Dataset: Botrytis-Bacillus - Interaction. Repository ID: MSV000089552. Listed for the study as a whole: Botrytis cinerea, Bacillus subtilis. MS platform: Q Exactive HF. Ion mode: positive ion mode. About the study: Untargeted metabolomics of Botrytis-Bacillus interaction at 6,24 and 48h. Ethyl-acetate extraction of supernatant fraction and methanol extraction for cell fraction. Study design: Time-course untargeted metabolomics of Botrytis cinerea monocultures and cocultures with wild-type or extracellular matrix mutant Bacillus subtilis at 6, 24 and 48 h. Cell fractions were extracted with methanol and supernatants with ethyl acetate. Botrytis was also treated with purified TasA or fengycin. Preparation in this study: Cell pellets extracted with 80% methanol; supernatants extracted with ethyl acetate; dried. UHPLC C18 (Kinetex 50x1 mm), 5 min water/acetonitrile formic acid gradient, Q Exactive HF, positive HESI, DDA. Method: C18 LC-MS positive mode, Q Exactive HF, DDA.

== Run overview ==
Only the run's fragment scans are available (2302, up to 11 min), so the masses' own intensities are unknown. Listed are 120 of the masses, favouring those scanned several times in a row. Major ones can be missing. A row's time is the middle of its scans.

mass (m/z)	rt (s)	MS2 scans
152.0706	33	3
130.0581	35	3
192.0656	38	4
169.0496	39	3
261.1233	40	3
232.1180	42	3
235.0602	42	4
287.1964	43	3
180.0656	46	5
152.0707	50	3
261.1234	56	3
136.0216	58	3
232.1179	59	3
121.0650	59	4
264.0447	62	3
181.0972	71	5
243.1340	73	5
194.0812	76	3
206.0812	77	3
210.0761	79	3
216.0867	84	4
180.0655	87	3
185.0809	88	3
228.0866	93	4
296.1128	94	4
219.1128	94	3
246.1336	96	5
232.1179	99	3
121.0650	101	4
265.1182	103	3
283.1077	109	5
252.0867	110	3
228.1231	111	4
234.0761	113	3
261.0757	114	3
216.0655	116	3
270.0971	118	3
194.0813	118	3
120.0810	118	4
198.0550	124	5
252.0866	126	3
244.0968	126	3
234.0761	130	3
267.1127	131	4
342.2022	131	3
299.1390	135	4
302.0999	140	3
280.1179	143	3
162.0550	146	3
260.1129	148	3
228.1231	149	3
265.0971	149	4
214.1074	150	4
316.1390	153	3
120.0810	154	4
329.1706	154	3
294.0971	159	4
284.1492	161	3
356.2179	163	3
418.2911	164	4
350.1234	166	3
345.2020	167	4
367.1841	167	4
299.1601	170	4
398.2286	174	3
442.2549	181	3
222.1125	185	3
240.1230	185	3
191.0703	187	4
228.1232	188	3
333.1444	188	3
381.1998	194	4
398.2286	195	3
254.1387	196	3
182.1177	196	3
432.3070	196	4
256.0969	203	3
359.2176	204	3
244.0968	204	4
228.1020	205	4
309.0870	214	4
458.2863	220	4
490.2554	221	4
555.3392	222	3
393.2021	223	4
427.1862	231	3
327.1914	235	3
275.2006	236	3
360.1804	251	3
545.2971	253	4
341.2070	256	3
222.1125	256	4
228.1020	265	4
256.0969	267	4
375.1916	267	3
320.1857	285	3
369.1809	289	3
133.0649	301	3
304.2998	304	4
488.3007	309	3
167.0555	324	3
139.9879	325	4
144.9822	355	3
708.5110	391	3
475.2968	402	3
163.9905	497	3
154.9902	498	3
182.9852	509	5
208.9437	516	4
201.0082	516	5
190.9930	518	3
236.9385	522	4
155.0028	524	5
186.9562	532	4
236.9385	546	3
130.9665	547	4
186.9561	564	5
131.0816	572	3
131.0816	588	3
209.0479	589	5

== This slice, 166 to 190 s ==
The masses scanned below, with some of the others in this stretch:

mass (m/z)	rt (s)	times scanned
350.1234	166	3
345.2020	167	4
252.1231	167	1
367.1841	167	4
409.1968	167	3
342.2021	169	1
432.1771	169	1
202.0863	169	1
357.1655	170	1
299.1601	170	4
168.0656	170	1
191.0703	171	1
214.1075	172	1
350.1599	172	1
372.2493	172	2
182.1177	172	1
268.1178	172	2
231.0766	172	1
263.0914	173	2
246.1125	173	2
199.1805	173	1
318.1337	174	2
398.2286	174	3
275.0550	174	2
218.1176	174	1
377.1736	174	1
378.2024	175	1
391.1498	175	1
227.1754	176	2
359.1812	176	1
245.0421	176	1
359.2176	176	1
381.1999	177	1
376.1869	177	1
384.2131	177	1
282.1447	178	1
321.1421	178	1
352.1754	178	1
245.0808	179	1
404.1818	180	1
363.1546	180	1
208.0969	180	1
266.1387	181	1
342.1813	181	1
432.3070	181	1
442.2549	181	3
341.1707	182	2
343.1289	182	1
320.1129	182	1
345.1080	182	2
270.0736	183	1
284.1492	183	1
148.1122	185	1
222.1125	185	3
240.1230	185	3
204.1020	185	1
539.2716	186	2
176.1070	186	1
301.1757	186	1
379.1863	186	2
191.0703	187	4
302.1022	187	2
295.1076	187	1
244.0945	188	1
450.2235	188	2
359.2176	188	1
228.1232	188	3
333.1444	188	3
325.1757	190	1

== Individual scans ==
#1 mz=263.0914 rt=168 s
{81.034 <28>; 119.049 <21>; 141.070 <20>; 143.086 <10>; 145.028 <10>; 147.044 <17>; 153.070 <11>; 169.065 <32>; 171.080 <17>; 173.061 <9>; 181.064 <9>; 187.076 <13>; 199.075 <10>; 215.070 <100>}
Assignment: Ion formula C14H15O5+; adduct and structure open. Confidence 1.00.
Peaks:
- 215.070 C13H11O3+
- 199.075 C13H11O2+
- 187.076 C12H11O2+
- 181.064 C13H9O+
- 173.061 C11H9O2+
- 171.080 C12H11O+
- 169.065 C12H9O+
- 153.070 C12H9+
- 147.044 C9H7O2+
- 145.028 C9H5O2+
- 143.086 C11H11+
- 141.070 C11H9+
- 119.049 C8H7O+
- 81.034 C5H5O+

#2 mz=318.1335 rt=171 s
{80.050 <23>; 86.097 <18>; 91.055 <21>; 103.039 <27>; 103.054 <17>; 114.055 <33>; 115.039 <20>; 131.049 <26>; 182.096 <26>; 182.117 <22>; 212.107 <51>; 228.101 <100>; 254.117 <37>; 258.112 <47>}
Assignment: Likely formula C17H19NO5 ([M+H]+, ion C17H20NO5+). Confidence 0.92.
Peaks:
- 258.112 C15H16NO3+
- 212.107 C14H14NO+
- 182.096 C13H12N+
- 131.049 C9H7O+
- 115.039 C5H7O3+
- 114.055 C5H8NO2+
- 103.054 C8H7+
- 103.039 C4H7O3+
- 91.055 C7H7+
- 86.097 C5H12N+
- 80.050 C5H6N+

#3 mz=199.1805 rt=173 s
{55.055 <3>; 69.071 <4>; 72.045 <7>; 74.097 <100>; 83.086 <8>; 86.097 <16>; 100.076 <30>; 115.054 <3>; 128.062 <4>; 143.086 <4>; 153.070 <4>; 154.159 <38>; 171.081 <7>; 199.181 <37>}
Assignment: Ion formula C11H23N2O+; adduct and structure open. May be an in-source fragment. Confidence 0.98.
Peaks:
- 199.181 C11H23N2O+ precursor
- 154.159 C10H20N+
- 100.076 C5H10NO+
- 86.097 C5H12N+
- 83.086 C6H11+
- 74.097 C4H12N+
- 72.045 C3H6NO+
- 69.071 C5H9+

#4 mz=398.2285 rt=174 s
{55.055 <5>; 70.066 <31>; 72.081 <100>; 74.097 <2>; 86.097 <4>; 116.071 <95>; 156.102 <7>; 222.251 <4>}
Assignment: Likely formula C19H31N3O6 ([M+H]+, ion C19H32N3O6+). Confidence 0.99.
Peaks:
- 156.102 C8H14NO2+
- 116.071 C5H10NO2+
- 72.081 C4H10N+
- 70.066 C4H8N+
- 55.055 C4H7+

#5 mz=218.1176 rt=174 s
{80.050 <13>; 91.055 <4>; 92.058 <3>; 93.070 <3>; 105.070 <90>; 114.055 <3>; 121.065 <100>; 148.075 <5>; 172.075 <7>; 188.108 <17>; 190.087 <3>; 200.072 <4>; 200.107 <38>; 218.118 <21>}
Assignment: Likely formula C13H15NO2 ([M+H]+, ion C13H16NO2+). Confidence 0.86.
Possible structures for C13H15NO2 [M+H]+ (probability):
- OCc1cccn1CCc1ccc(O)cc1 (in silico) (14%)
- [4-[[3-(hydroxymethyl)pyrrol-1-yl]methyl]phenyl]methanol, OCc1ccc(Cn2ccc(CO)c2)cc1 (5%)
- none of these (81%)
Peaks:
- 218.118 C13H16NO2+ precursor
- 200.107 C13H14NO+
- 188.108 C12H14NO+
- 172.075 C11H10NO+
- 148.075 C9H10NO+
- 121.065 C8H9O+
- 105.070 C8H9+
- 91.055 C7H7+
- 80.050 C5H6N+

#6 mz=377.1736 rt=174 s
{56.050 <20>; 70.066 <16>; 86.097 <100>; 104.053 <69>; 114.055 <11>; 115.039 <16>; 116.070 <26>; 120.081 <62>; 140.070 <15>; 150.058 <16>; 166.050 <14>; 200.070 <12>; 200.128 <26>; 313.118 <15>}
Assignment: Fragments with one fitting formula: 140.070 C7H10NO2+, 120.081 C8H10N+, 116.070 C5H10NO2+, 115.039 C5H7O3+, 114.055 C5H8NO2+, 86.097 C5H12N+, 70.066 C4H8N+, 56.050 C3H6N+. Ranked ion formulas (unconfirmed): C16H29N2O6S+, score 0.12. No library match.

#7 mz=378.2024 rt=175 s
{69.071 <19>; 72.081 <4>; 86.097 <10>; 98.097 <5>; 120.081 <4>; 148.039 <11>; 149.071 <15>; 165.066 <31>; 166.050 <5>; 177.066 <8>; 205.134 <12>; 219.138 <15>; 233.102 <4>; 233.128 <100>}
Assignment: Likely formula C19H27N3O5 ([M+H]+, ion C19H28N3O5+). Confidence 0.80.
Peaks:
- 233.128 C13H17N2O2+
- 219.138 C14H19O2+
- 205.134 C12H17N2O+
- 177.066 C9H9N2O2+
- 166.050 C8H8NO3+
- 165.066 C8H9N2O2+
- 149.071 C8H9N2O+
- 148.039 C8H6NO2+
- 120.081 C8H10N+
- 98.097 C6H12N+
- 86.097 C5H12N+
- 69.071 C5H9+

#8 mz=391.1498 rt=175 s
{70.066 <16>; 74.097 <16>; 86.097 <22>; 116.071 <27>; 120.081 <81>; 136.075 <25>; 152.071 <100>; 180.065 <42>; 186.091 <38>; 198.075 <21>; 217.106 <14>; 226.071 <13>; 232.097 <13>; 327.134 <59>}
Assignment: Mass differences fit CH2O2 + H2O to 327.134. Fragments with one fitting formula: 152.071 C8H10NO2+, 120.081 C8H10N+, 116.071 C5H10NO2+, 86.097 C5H12N+, 70.066 C4H8N+. No confident formula. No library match.

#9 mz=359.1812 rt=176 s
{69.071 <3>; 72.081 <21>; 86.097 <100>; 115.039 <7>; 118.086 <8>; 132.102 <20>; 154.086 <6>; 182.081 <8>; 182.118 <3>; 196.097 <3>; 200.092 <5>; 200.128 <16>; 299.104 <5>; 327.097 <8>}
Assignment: Likely formula C16H26N2O7 ([M+H]+, ion C16H27N2O7+). Confidence 0.98. Class: Carboxylic acids and derivatives.
Peaks:
- 200.128 C10H18NO3+
- 200.092 C9H14NO4+
- 182.081 C9H12NO3+
- 154.086 C8H12NO2+
- 132.102 C6H14NO2+
- 118.086 C5H12NO2+
- 115.039 C5H7O3+
- 86.097 C5H12N+
- 72.081 C4H10N+

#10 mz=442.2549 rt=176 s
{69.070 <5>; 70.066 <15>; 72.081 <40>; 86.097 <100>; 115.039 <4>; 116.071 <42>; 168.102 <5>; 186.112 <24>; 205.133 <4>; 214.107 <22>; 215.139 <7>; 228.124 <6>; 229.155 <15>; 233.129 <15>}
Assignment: Likely formula C21H35N3O7 ([M+H]+, ion C21H36N3O7+). Confidence 0.97.
Peaks:
- 233.129 C13H17N2O2+
- 229.155 C11H21N2O3+
- 228.124 C11H18NO4+
- 215.139 C10H19N2O3+
- 214.107 C10H16NO4+
- 186.112 C9H16NO3+
- 168.102 C9H14NO2+
- 116.071 C5H10NO2+
- 115.039 C5H7O3+
- 86.097 C5H12N+
- 72.081 C4H10N+
- 70.066 C4H8N+
- 69.070 C5H9+

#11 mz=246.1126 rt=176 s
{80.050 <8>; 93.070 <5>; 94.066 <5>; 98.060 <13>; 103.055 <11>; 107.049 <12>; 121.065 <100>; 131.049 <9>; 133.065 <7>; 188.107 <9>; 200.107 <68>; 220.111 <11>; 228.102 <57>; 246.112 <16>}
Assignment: Ion formula C14H16NO3+; adduct and structure open. Confidence 1.00.
Peaks:
- 246.112 C14H16NO3+ precursor
- 228.102 C14H14NO2+
- 200.107 C13H14NO+
- 188.107 C12H14NO+
- 133.065 C9H9O+
- 131.049 C9H7O+
- 121.065 C8H9O+
- 107.049 C7H7O+
- 103.055 C8H7+
- 98.060 C5H8NO+
- 94.066 C6H8N+
- 93.070 C7H9+
- 80.050 C5H6N+

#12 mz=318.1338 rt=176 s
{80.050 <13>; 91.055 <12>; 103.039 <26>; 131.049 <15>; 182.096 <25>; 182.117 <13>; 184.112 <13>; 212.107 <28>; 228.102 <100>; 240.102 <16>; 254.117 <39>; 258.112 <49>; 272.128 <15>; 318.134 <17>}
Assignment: Likely formula C17H19NO5 ([M+H]+, ion C17H20NO5+). Confidence 0.94.
Peaks:
- 318.134 C17H20NO5+ precursor
- 272.128 C16H18NO3+
- 258.112 C15H16NO3+
- 240.102 C15H14NO2+
- 228.102 C14H14NO2+
- 212.107 C14H14NO+
- 184.112 C13H14N+
- 182.117 C10H16NO2+
- 182.096 C13H12N+
- 131.049 C9H7O+
- 103.039 C4H7O3+
- 91.055 C7H7+
- 80.050 C5H6N+

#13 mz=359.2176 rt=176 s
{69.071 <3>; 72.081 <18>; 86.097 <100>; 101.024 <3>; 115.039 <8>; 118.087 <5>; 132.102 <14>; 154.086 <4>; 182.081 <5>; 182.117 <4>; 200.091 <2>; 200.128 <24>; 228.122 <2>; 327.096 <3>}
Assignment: Likely formula C17H30N2O6 ([M+H]+, ion C17H31N2O6+). Confidence 0.97.
Possible structures for C17H30N2O6 [M+H]+ (probability):
- CCC(C)C(NC(=O)C(NC(=O)CCCC(=O)O)C(C)CC)C(=O)O (in silico) (12%)
- none of these (88%)
Peaks:
- 200.128 C10H18NO3+
- 182.117 C10H16NO2+
- 182.081 C9H12NO3+
- 132.102 C6H14NO2+
- 118.087 C5H12NO2+
- 115.039 C5H7O3+
- 86.097 C5H12N+
- 72.081 C4H10N+

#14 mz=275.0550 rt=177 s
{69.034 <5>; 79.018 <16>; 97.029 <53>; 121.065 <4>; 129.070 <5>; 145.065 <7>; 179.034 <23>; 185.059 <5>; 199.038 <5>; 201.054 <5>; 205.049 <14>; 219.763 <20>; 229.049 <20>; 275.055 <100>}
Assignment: Ion formula C14H11O6+; adduct and structure open. Confidence 1.00.
Peaks:
- 275.055 C14H11O6+ precursor
- 229.049 C13H9O4+
- 205.049 C11H9O4+
- 201.054 C12H9O3+
- 179.034 C9H7O4+
- 145.065 C10H9O+
- 129.070 C10H9+
- 97.029 C5H5O2+
- 79.018 C5H3O+
- 69.034 C4H5O+

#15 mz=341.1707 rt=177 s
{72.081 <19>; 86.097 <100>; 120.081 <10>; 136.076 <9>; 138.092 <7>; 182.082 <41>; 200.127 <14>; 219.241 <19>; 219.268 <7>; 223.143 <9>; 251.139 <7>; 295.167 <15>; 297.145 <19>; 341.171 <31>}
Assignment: Likely formula C16H24N2O6 ([M+H]+, ion C16H25N2O6+). Confidence 1.00.
Possible structures for C16H24N2O6 [M+H]+ (probability):
- Miridesap, O=C(O)C1CCCN1C(=O)CCCCC(=O)N1CCCC1C(=O)O (17%)
- none of these (83%)
Peaks:
- 341.171 C16H25N2O6+ precursor
- 297.145 C14H21N2O5+
- 251.139 C13H19N2O3+
- 182.082 C9H12NO3+
- 138.092 C8H12NO+
- 136.076 C8H10NO+
- 120.081 C8H10N+
- 86.097 C5H12N+
- 72.081 C4H10N+

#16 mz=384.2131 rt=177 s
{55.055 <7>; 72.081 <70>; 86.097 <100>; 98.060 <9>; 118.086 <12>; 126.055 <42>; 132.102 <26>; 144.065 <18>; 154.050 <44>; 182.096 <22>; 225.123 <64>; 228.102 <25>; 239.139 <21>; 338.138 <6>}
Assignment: Ion formula C18H30N3O6+; adduct and structure open. Confidence 0.94.
Peaks:
- 239.139 C12H19N2O3+
- 225.123 C11H17N2O3+
- 182.096 C13H12N+
- 154.050 C7H8NO3+
- 144.065 C6H10NO3+
- 132.102 C6H14NO2+
- 126.055 C6H8NO2+
- 118.086 C5H12NO2+
- 98.060 C5H8NO+
- 86.097 C5H12N+
- 72.081 C4H10N+
- 55.055 C4H7+

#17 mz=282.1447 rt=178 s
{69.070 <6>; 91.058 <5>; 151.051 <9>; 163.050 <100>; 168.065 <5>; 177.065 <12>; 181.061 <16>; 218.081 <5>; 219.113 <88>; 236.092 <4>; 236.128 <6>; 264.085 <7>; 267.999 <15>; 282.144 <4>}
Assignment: Likely formula C13H19N3O4 ([M+H]+, ion C13H20N3O4+). Confidence 0.75. Class: Carboxylic acids and derivatives.
Peaks:
- 282.144 C13H20N3O4+ precursor
- 236.092 C12H14NO4+
- 219.113 C12H15N2O2+
- 218.081 C12H12NO3+
- 181.061 C8H9N2O3+
- 168.065 C8H10NO3+
- 163.050 C8H7N2O2+
- 151.051 C7H7N2O2+
- 69.070 C5H9+

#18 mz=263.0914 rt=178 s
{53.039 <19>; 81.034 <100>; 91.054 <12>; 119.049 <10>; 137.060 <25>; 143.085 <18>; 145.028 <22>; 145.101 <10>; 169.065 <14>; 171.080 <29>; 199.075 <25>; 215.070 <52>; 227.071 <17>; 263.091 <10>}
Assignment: Ion formula C14H15O5+; adduct and structure open. Confidence 1.00.
Peaks:
- 263.091 C14H15O5+ precursor
- 227.071 C14H11O3+
- 215.070 C13H11O3+
- 199.075 C13H11O2+
- 171.080 C12H11O+
- 169.065 C12H9O+
- 145.101 C11H13+
- 145.028 C9H5O2+
- 143.085 C11H11+
- 137.060 C8H9O2+
- 119.049 C8H7O+
- 91.054 C7H7+
- 81.034 C5H5O+
- 53.039 C4H5+

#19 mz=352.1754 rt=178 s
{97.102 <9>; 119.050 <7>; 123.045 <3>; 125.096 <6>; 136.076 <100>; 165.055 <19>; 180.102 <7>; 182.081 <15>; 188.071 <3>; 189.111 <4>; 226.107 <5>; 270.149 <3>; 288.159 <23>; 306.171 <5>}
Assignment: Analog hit: 3-hydroxynonanoyl tyrosine | CCCCCCC(O)CC(=O)NC(Cc1ccc(O)cc1)C(=O)O | [M+H]+ | delta +13.9793 | +O -H2. (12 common, 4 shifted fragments) Likely C18H25NO6, observed as [M+H]+. The link is tentative.
Peaks:
- 306.171 C17H24NO4+
- 182.081 C9H12NO3+
- 165.055 C9H9O3+
- 136.076 C8H10NO+
- 125.096 C8H13O+
- 123.045 C7H7O2+
- 119.050 C8H7O+
- 97.102 C7H13+

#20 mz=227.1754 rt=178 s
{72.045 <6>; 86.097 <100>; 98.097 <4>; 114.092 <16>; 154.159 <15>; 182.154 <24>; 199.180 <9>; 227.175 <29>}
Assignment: Ion formula C12H23N2O2+; adduct and structure open. Confidence 1.00.
Peaks:
- 227.175 C12H23N2O2+ precursor
- 199.180 C11H23N2O+
- 182.154 C11H20NO+
- 154.159 C10H20N+
- 114.092 C6H12NO+
- 86.097 C5H12N+
- 72.045 C3H6NO+

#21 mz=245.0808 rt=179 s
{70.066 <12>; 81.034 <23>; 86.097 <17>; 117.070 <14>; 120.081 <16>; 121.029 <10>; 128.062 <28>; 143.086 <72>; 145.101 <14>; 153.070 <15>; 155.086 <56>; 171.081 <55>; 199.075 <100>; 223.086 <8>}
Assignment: Level 4: C14H12O4 | [M+H]+.
Peaks:
- 199.075 C13H11O2+
- 171.081 C12H11O+
- 155.086 C12H11+
- 153.070 C12H9+
- 145.101 C11H13+
- 143.086 C11H11+
- 128.062 C10H8+•
- 121.029 C7H5O2+
- 117.070 C9H9+
- 81.034 C5H5O+

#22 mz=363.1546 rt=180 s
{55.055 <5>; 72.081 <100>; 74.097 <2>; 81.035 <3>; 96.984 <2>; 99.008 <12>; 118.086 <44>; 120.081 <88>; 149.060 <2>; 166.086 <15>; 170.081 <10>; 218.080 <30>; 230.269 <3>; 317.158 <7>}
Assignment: Tentative composition C18H23N2O6+. A better scan would help confirm this. Confidence 0.76.
Peaks:
- 170.081 C8H12NO3+
- 166.086 C9H12NO2+
- 120.081 C8H10N+
- 118.086 C5H12NO2+
- 99.008 C4H3O3+
- 72.081 C4H10N+
- 55.055 C4H7+

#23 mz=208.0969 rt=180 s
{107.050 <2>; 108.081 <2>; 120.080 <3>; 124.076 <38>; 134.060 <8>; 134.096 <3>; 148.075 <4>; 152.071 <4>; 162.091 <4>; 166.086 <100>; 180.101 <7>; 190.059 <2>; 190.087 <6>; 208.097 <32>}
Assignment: Likely formula C11H13NO3 ([M+H]+, ion C11H14NO3+). Confidence 0.94.
Peaks:
- 208.097 C11H14NO3+ precursor
- 190.087 C11H12NO2+
- 166.086 C9H12NO2+
- 162.091 C10H12NO+
- 134.060 C8H8NO+
- 124.076 C7H10NO+

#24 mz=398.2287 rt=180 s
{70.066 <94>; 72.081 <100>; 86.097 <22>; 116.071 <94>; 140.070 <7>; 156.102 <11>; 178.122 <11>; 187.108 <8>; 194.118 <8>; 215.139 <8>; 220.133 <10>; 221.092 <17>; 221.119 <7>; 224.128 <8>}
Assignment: Likely formula C19H31N3O6 ([M+H]+, ion C19H32N3O6+). Confidence 0.94. Class: Carboxylic acids and derivatives.
Peaks:
- 224.128 C12H18NO3+
- 221.092 C11H13N2O3+
- 220.133 C13H18NO2+
- 215.139 C10H19N2O3+
- 194.118 C11H16NO2+
- 187.108 C8H15N2O3+
- 156.102 C8H14NO2+
- 140.070 C7H10NO2+
- 116.071 C5H10NO2+
- 86.097 C5H12N+
- 72.081 C4H10N+
- 70.066 C4H8N+

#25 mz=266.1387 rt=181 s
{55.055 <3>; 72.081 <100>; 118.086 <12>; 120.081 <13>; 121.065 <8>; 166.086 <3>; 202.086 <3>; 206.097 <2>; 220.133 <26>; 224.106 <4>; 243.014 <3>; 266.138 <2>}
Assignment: Ion formula C14H20NO4+; adduct and structure open. Confidence 0.99.
Peaks:
- 266.138 C14H20NO4+ precursor
- 220.133 C13H18NO2+
- 121.065 C8H9O+
- 120.081 C8H10N+
- 118.086 C5H12NO2+
- 72.081 C4H10N+

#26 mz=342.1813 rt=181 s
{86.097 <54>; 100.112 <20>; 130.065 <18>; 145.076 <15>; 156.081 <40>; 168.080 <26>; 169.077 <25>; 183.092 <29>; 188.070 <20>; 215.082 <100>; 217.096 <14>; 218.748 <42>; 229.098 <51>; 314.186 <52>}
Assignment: Likely formula C19H23N3O3 ([M+H]+, ion C19H24N3O3+). Confidence 0.95.
Peaks:
- 229.098 C13H13N2O2+
- 215.082 C12H11N2O2+
- 188.070 C11H10NO2+
- 183.092 C12H11N2+
- 169.077 C11H9N2+
- 156.081 C11H10N+
- 145.076 C9H9N2+
- 130.065 C9H8N+
- 100.112 C6H14N+
- 86.097 C5H12N+

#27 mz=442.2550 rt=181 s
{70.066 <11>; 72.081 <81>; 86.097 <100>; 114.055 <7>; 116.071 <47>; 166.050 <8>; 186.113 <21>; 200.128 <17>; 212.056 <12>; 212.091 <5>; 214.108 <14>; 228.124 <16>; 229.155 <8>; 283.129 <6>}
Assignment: Likely formula C21H35N3O7 ([M+H]+, ion C21H36N3O7+). Confidence 0.96.
Peaks:
- 283.129 C13H19N2O5+
- 229.155 C11H21N2O3+
- 228.124 C11H18NO4+
- 214.108 C10H16NO4+
- 212.091 C10H14NO4+
- 212.056 C9H10NO5+
- 200.128 C10H18NO3+
- 186.113 C9H16NO3+
- 166.050 C8H8NO3+
- 116.071 C5H10NO2+
- 114.055 C5H8NO2+
- 86.097 C5H12N+
- 72.081 C4H10N+
- 70.066 C4H8N+

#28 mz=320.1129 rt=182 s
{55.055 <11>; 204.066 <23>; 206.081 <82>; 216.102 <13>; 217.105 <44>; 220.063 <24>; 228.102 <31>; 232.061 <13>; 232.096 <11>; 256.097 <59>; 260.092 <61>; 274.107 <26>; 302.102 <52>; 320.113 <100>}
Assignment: Likely formula C16H17NO6 ([M+H]+, ion C16H18NO6+). Confidence 0.94.
Peaks:
- 320.113 C16H18NO6+ precursor
- 302.102 C16H16NO5+
- 260.092 C14H14NO4+
- 256.097 C15H14NO3+
- 232.061 C12H10NO4+
- 228.102 C14H14NO2+
- 216.102 C13H14NO2+
- 206.081 C11H12NO3+
- 204.066 C11H10NO3+
- 55.055 C4H7+

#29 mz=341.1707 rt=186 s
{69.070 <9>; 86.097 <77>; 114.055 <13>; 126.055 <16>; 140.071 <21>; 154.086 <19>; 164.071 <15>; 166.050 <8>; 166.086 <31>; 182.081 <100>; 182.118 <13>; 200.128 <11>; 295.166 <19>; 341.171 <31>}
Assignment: Ion formula C16H25N2O6+; adduct and structure open. Confidence 0.99. Class: Carboxylic acids and derivatives.
Peaks:
- 341.171 C16H25N2O6+ precursor
- 295.166 C15H23N2O4+
- 200.128 C10H18NO3+
- 182.118 C10H16NO2+
- 182.081 C9H12NO3+
- 166.086 C9H12NO2+
- 166.050 C8H8NO3+
- 164.071 C9H10NO2+
- 154.086 C8H12NO2+
- 140.071 C7H10NO2+
- 126.055 C6H8NO2+
- 114.055 C5H8NO2+
- 86.097 C5H12N+
- 69.070 C5H9+

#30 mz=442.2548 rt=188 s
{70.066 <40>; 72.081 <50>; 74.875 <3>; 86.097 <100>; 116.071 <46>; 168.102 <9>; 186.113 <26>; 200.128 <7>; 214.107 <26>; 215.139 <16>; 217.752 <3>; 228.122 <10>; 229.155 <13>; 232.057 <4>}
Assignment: Likely formula C21H35N3O7 ([M+H]+, ion C21H36N3O7+). Confidence 0.98.
Peaks:
- 229.155 C11H21N2O3+
- 215.139 C10H19N2O3+
- 200.128 C10H18NO3+
- 186.113 C9H16NO3+
- 168.102 C9H14NO2+
- 116.071 C5H10NO2+
- 86.097 C5H12N+
- 72.081 C4H10N+
- 70.066 C4H8N+

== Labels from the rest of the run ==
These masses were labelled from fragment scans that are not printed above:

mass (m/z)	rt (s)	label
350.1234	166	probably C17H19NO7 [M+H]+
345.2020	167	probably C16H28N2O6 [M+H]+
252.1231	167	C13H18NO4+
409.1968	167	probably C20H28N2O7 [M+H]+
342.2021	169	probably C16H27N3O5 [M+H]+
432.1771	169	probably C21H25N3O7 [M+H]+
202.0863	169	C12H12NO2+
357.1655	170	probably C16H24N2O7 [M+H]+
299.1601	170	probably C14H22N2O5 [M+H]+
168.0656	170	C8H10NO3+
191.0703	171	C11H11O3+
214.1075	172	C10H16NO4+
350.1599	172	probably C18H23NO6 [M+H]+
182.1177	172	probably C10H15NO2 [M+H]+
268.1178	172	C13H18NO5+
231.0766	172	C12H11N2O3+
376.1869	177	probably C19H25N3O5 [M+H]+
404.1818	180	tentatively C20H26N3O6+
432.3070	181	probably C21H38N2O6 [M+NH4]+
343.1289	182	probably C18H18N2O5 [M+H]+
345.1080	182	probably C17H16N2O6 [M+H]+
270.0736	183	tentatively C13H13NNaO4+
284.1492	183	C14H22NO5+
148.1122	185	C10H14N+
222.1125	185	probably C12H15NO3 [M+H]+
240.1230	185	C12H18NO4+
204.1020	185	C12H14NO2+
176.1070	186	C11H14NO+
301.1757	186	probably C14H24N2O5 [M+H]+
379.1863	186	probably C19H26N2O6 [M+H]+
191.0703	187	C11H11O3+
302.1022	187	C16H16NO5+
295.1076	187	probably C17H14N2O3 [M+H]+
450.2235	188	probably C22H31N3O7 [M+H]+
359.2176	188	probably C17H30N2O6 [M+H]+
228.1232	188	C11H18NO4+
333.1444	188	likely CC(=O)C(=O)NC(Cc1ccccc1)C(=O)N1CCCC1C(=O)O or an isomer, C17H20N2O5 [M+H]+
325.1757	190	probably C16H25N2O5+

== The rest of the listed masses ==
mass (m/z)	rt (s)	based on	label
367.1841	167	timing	probably [M+Na]+ of the molecule that gives 345.2020 (C16H28N2O6)
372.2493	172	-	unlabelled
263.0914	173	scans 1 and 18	C14H15O5+
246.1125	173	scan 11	C14H16NO3+
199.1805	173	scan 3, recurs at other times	C11H23N2O+ (perhaps background, or a peak's tail)
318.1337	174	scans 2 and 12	probably C17H19NO5 [M+H]+
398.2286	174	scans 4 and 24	probably C19H31N3O6 [M+H]+
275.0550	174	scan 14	C14H11O6+
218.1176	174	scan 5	probably C13H15NO2 [M+H]+
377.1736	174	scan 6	unlabelled
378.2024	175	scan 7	probably C19H27N3O5 [M+H]+
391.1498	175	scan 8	unlabelled
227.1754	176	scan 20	C12H23N2O2+
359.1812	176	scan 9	probably C16H26N2O7 [M+H]+
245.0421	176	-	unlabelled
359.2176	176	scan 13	probably C17H30N2O6 [M+H]+
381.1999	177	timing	probably [M+Na]+ of the molecule that gives 359.2176 (C17H30N2O6)
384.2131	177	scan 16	C18H30N3O6+
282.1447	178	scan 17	probably C13H19N3O4 [M+H]+
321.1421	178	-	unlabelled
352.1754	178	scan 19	probably C18H25NO6 [M+H]+
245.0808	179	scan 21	probably C14H12O4 [M+H]+
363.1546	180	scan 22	tentatively C18H23N2O6+
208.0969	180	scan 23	probably C11H13NO3 [M+H]+
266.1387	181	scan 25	C14H20NO4+
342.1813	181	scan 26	probably C19H23N3O3 [M+H]+
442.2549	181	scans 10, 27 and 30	probably C21H35N3O7 [M+H]+
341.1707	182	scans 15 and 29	probably C16H24N2O6 [M+H]+
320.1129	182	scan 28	probably C16H17NO6 [M+H]+
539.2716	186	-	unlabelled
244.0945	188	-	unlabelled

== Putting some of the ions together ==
- At 167 s, 2 masses probably come from one molecule, C16H28N2O6: 345.2020 [M+H]+ and 367.1841 [M+Na]+.
- At 176 s, 2 masses probably come from one molecule, C17H30N2O6: 359.2176 [M+H]+ and 381.1999 [M+Na]+.